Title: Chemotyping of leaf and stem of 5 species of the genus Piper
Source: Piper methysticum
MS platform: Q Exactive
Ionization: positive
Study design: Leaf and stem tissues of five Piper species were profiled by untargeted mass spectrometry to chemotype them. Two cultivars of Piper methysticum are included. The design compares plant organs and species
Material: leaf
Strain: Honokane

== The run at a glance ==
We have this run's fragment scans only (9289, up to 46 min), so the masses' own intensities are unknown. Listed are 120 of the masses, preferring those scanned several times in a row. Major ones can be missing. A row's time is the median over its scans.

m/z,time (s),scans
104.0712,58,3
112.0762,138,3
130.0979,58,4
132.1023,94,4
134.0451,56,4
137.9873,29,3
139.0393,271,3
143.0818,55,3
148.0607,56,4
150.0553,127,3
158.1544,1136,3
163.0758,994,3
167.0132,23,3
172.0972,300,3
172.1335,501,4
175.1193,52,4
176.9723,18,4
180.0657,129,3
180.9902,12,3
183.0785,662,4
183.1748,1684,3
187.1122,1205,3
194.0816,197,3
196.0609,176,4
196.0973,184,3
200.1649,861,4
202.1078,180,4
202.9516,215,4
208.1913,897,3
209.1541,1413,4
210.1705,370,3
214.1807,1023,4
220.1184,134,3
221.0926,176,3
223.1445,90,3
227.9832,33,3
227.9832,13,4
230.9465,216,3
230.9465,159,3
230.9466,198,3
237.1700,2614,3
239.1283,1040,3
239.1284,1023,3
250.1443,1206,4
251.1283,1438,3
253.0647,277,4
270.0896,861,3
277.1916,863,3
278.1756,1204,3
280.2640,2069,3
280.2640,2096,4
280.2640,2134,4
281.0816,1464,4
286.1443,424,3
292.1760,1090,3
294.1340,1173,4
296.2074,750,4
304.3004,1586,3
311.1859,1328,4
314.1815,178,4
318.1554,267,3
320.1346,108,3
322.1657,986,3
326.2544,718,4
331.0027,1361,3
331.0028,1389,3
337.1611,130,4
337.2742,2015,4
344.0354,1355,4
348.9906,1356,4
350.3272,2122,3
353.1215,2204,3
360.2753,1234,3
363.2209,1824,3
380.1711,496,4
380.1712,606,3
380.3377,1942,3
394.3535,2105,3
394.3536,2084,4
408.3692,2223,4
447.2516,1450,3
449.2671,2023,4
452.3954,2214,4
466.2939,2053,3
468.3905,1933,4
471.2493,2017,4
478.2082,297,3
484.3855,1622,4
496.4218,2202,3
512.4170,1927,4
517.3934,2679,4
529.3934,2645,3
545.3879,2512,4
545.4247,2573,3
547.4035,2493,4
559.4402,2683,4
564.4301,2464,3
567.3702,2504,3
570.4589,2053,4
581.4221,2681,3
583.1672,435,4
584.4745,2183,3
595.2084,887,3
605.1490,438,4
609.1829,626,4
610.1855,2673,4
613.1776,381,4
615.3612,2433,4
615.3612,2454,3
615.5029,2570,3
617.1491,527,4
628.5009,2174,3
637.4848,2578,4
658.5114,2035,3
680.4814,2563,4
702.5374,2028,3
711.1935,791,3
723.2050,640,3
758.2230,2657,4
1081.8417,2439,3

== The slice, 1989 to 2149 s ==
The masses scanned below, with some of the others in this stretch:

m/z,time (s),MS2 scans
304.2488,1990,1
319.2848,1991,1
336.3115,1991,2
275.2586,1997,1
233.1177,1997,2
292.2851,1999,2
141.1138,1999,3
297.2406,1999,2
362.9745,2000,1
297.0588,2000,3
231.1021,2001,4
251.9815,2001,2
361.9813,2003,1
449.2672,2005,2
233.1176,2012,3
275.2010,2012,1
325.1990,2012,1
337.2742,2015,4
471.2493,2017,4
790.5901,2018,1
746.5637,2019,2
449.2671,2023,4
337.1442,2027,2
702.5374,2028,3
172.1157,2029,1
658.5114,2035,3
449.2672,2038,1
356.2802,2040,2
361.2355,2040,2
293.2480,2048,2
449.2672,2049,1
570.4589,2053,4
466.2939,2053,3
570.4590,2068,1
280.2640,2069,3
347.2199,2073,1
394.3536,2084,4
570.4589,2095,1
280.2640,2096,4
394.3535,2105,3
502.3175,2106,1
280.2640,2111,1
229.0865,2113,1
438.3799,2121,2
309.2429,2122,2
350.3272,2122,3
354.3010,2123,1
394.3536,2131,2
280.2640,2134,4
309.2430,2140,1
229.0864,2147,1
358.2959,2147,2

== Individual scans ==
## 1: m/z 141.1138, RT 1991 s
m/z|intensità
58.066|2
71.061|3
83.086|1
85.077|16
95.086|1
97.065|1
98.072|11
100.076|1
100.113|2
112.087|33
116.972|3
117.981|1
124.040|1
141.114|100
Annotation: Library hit: Methenamine; C6H12N4; [M+H]+; C1N2CN3CN1CN(C2)C3.

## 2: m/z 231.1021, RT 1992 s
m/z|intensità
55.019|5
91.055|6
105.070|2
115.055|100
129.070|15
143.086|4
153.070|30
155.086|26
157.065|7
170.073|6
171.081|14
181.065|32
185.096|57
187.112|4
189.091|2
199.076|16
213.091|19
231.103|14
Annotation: Neutral formula C14H14O3 ([M+H]+); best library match Kawain, SMILES COC1=CC(=O)OC(C=Cc2ccccc2)C1.

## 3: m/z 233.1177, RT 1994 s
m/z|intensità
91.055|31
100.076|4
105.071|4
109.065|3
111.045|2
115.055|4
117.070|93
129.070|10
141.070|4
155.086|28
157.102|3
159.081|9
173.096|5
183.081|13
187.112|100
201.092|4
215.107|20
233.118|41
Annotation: [M+H]+ of Dihydrokavain (C14H16O3); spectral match. c1ccccc1CCC1CC(OC)=CC(=O)O1

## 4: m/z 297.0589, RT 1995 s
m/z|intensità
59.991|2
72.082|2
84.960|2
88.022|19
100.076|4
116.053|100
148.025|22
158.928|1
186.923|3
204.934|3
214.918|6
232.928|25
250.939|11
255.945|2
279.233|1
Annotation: [M+H]+ of C10H20N2S4. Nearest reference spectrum Disulfiram, CCN(CC)C(=S)SSC(=S)N(CC)CC; the fit is partial, so an isomer is as likely.

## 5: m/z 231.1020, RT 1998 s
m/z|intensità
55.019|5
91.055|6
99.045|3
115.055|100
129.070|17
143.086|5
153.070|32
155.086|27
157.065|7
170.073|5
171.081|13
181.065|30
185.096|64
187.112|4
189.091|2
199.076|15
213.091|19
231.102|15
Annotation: C14H14O3, seen as [M+H]+. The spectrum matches Kawain, COC1=CC(=O)OC(C=Cc2ccccc2)C1 (MSI level 2).

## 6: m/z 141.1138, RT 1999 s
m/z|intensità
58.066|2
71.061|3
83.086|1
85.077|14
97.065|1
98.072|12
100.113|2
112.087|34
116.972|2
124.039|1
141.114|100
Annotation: Level 2: Methenamine | C6H12N4 | [M+H]+ | N12CN3CN(CN(C3)C1)C2

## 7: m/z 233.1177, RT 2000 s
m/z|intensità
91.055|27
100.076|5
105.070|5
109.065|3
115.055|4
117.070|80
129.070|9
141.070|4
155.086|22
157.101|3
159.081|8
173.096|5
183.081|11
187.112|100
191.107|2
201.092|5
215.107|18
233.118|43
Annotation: Level 2: Dihydrokavain | C14H16O3 | [M+H]+ | COC1=CC(=O)OC(CCc2ccccc2)C1

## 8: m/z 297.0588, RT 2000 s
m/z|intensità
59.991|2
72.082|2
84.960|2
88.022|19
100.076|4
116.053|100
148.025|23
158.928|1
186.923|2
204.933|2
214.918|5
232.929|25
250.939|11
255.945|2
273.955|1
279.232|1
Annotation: C10H20N2S4, [M+H]+: Disulfiram or an isomer (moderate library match). CCN(CC)C(=S)SSC(=S)N(CC)CC

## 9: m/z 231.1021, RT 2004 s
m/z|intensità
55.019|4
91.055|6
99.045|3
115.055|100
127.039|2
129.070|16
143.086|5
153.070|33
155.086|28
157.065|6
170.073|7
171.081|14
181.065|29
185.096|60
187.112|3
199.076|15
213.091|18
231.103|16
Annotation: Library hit: Kawain; C14H14O3; [M+H]+; C(=CC1CC(OC)=CC(=O)O1)c1ccccc1.

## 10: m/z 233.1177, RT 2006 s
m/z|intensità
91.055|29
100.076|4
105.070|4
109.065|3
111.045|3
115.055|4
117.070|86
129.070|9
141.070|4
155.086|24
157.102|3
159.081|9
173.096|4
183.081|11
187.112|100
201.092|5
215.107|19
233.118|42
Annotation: Putatively Dihydrokavain (C14H16O3, [M+H]+): COC1=CC(=O)OC(CCc2ccccc2)C1

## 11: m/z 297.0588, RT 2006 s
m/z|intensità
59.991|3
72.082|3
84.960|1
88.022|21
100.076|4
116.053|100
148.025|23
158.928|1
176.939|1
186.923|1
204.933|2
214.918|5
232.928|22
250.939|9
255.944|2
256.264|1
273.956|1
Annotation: Level 2: Disulfiram | C10H20N2S4 | [M+H]+ | CCN(CC)C(=S)SSC(=S)N(CC)CC

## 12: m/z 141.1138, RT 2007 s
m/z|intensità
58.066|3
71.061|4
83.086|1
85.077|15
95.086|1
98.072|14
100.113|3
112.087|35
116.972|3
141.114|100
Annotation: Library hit: Methenamine; C6H12N4; [M+H]+; N12CN3CN(C1)CN(C3)C2.

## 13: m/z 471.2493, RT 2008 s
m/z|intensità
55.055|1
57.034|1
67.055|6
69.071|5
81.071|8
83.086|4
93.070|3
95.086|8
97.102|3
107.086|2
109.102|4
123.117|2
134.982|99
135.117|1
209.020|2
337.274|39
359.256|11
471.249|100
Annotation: Likely formula C22H41O7P ([M+Na]+, ion C22H41NaO7P+).
Possible structures for C22H41O7P [M+Na]+ (probability):
- CCCCCC=CCC=CCCCCCCCC(=O)OCC(O)COP(=O)(O)OC: 43%
- CCCCCC=CCC=CCCCCCCCC(=O)OC(CO)COP(=O)(O)OC (in silico): 6%
- other: 51%

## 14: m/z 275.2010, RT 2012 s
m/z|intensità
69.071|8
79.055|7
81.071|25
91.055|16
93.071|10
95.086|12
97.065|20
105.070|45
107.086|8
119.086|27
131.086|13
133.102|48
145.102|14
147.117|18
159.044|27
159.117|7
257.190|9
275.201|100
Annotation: Ion formula C18H27O2+; adduct and structure open.

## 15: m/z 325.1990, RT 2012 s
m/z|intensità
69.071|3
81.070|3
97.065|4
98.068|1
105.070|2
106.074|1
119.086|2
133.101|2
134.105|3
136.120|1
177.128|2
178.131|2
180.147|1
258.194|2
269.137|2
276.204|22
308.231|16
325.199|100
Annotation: Ion formula C16H30NaO5+; adduct and structure open. Another ion of the same compound would help confirm this.

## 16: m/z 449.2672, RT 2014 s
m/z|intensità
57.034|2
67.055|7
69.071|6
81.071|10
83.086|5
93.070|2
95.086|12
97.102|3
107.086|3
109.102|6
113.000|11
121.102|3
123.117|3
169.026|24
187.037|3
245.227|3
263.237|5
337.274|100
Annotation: Likely formula C22H41O7P ([M+H]+, ion C22H42O7P+). Class: Glycerophospholipids.
Possible structures for C22H41O7P [M+H]+ (probability):
- CCCCCC=CCC=CCCCCCCCC(=O)OCC(O)COP(=O)(O)OC: 44%
- CCCCCC=CCC=CCCCCCCCC(=O)OC(CO)COP(=O)(O)OC (in silico): 5%
- other: 51%

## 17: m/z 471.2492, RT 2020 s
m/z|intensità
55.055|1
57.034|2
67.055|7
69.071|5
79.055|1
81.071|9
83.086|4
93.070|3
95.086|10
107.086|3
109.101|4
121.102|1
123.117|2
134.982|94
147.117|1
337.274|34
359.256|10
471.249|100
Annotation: Likely formula C22H41O7P ([M+Na]+, ion C22H41NaO7P+).
Possible structures for C22H41O7P [M+Na]+ (probability):
- CCCCCC=CCC=CCCCCCCCC(=O)OCC(O)COP(=O)(O)OC: 43%
- CCCCCC=CCC=CCCCCCCCC(=O)OC(CO)COP(=O)(O)OC (in silico): 6%
- other: 51%

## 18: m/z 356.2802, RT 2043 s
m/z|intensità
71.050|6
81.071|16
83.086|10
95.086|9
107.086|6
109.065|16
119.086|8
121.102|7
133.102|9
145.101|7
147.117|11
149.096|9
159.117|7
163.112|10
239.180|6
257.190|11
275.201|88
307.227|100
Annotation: Likely formula C20H34O4 ([M+NH4]+, ion C20H38NO4+).

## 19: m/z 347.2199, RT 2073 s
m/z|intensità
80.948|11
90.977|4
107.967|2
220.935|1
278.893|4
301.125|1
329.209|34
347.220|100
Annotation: Likely formula C19H32O4 ([M+Na]+, ion C19H32NaO4+). Another ion of the same compound would help confirm this.

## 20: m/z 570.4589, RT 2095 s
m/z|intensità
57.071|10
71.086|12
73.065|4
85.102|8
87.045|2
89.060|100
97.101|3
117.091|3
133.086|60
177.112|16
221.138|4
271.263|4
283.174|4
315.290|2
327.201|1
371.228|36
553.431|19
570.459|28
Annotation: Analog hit: Polidocanol | CCCCCCCCCCCCOCCOCCOCCOCCOCCOCCOCCOCCOCCO | [M+NH4]+ | delta -30.0106 | -CH2O. So [M+NH4]+ of C29H60O9. The scaffold is a hypothesis.

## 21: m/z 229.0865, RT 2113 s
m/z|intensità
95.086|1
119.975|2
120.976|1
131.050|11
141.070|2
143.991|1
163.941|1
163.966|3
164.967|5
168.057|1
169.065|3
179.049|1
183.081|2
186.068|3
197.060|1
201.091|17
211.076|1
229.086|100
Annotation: Losses from the precursor: CO to 201.091, CH2O2 to 183.081, C2H4O2 to 169.065. [M+H]+ of C14H12O3; best candidate, uncertain: Desmethoxyyangonin, COc1cc(C=Cc2ccccc2)oc(=O)c1.
Possible structures for C14H12O3 [M+H]+ (probability):
- Desmethoxyyangonin, COc1cc(C=Cc2ccccc2)oc(=O)c1: 55%
- other: 45%

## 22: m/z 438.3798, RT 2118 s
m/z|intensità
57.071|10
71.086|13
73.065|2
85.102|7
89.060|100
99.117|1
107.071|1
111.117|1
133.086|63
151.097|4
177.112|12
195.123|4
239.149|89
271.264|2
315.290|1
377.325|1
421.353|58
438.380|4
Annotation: Likely formula C23H48O6 ([M+NH4]+, ion C23H52NO6+). Class: Organooxygen compounds.

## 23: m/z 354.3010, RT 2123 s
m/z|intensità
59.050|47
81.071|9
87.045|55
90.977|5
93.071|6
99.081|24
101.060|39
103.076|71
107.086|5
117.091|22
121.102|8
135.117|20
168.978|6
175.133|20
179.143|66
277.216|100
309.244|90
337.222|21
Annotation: Ion formula C21H40NO3+; adduct and structure open.

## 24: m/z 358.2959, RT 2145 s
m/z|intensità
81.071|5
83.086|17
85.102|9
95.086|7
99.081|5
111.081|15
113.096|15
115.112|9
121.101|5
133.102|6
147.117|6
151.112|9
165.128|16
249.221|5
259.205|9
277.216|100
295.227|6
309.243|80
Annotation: Ion formula C20H40NO4+; adduct and structure open.

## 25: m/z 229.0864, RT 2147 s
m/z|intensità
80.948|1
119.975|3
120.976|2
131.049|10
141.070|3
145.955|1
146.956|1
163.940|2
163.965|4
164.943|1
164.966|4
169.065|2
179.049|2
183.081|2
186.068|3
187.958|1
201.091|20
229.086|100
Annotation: Losses from the precursor: CO to 201.091, CH2O2 to 183.081, C2H4O2 to 169.065. [M+H]+ of C14H12O3; best candidate, uncertain: Desmethoxyyangonin, COc1cc(C=Cc2ccccc2)oc(=O)c1.
Possible structures for C14H12O3 [M+H]+ (probability):
- Desmethoxyyangonin, COc1cc(C=Cc2ccccc2)oc(=O)c1: 55%
- other: 45%

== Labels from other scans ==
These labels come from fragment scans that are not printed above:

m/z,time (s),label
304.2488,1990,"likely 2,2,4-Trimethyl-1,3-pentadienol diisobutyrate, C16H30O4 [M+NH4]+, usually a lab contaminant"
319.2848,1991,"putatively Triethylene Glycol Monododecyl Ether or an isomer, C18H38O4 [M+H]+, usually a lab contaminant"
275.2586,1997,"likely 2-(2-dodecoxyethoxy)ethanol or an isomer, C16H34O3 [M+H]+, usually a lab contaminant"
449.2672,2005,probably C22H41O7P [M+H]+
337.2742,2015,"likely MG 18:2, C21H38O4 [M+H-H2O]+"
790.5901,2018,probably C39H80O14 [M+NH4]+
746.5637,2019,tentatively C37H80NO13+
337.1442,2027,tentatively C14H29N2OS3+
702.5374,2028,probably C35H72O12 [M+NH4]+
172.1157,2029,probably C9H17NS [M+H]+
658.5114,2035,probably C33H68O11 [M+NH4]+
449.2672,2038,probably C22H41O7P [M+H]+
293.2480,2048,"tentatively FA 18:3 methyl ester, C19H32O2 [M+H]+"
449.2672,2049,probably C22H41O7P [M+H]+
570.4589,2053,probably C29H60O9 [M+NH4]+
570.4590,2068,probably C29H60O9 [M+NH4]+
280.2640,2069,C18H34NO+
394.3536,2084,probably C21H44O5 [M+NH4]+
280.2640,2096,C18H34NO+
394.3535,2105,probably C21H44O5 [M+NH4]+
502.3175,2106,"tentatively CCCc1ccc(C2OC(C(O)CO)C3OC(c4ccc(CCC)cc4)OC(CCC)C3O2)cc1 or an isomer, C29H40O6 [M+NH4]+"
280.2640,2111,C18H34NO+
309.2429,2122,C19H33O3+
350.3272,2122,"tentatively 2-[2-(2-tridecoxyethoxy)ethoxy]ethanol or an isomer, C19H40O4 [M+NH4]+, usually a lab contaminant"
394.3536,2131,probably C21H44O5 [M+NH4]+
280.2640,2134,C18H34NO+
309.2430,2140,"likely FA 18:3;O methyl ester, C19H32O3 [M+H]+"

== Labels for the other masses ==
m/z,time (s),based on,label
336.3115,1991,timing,"probably [M+NH4]+ of the molecule that gives 319.2848 (putatively Triethylene Glycol Monododecyl Ether or an isomer), usually a lab contaminant"
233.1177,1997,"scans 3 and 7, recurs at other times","putatively Dihydrokavain, C14H16O3 [M+H]+ (perhaps background, or a peak's tail)"
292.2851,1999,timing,"probably [M+NH4]+ of the molecule that gives 275.2586 (likely 2-(2-dodecoxyethoxy)ethanol or an isomer), usually a lab contaminant"
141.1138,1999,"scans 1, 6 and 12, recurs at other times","putatively Methenamine, C6H12N4 [M+H]+, usually a lab contaminant (perhaps background, or a peak's tail)"
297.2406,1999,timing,"probably [M+Na]+ of the molecule that gives 275.2586 (likely 2-(2-dodecoxyethoxy)ethanol or an isomer), usually a lab contaminant"
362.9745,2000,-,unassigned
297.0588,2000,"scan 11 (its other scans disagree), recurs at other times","putatively Disulfiram, C10H20N2S4 [M+H]+ (perhaps background, or a peak's tail)"
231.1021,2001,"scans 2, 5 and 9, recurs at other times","putatively Kawain, C14H14O3 [M+H]+ (perhaps background, or a peak's tail)"
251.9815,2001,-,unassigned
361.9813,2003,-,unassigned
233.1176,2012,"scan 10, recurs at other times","putatively Dihydrokavain, C14H16O3 [M+H]+ (perhaps background, or a peak's tail)"
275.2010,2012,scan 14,C18H27O2+
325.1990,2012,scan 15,probably C16H30NaO5+
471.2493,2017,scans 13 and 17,probably C22H41O7P [M+Na]+
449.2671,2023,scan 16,probably C22H41O7P [M+H]+
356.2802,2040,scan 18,probably C20H34O4 [M+NH4]+
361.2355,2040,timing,probably [M+Na]+ of the molecule that gives 356.2802 (C20H34O4)
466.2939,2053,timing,probably [M+NH4]+ of the molecule that gives 449.2672 (C22H41O7P)
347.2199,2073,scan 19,probably C19H32O4 [M+Na]+
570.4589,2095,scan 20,probably C29H60O9 [M+NH4]+
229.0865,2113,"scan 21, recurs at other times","tentatively Desmethoxyyangonin, C14H12O3 [M+H]+ (perhaps background, or a peak's tail)"
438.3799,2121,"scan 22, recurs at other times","probably C23H48O6 [M+NH4]+ (perhaps background, or a peak's tail)"
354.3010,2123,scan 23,C21H40NO3+
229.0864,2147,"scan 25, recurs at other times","tentatively Desmethoxyyangonin, C14H12O3 [M+H]+ (perhaps background, or a peak's tail)"
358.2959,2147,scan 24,C20H40NO4+

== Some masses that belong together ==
- At 1991 s, 2 masses probably come from one molecule, putatively Triethylene Glycol Monododecyl Ether or an isomer (C18H38O4), usually a lab contaminant: 319.2848 [M+H]+ and 336.3115 [M+NH4]+.
- At 1997 s, 3 masses probably come from one molecule, likely 2-(2-dodecoxyethoxy)ethanol or an isomer (C16H34O3), usually a lab contaminant: 275.2586 [M+H]+, 297.2406 [M+Na]+ and 292.2851 [M+NH4]+.
- At 2040 s, 2 masses probably come from one molecule, C20H34O4: 356.2802 [M+NH4]+ and 361.2355 [M+Na]+.
- At 2049 s, 2 masses probably come from one molecule, C22H41O7P: 449.2672 [M+H]+ and 466.2939 [M+NH4]+.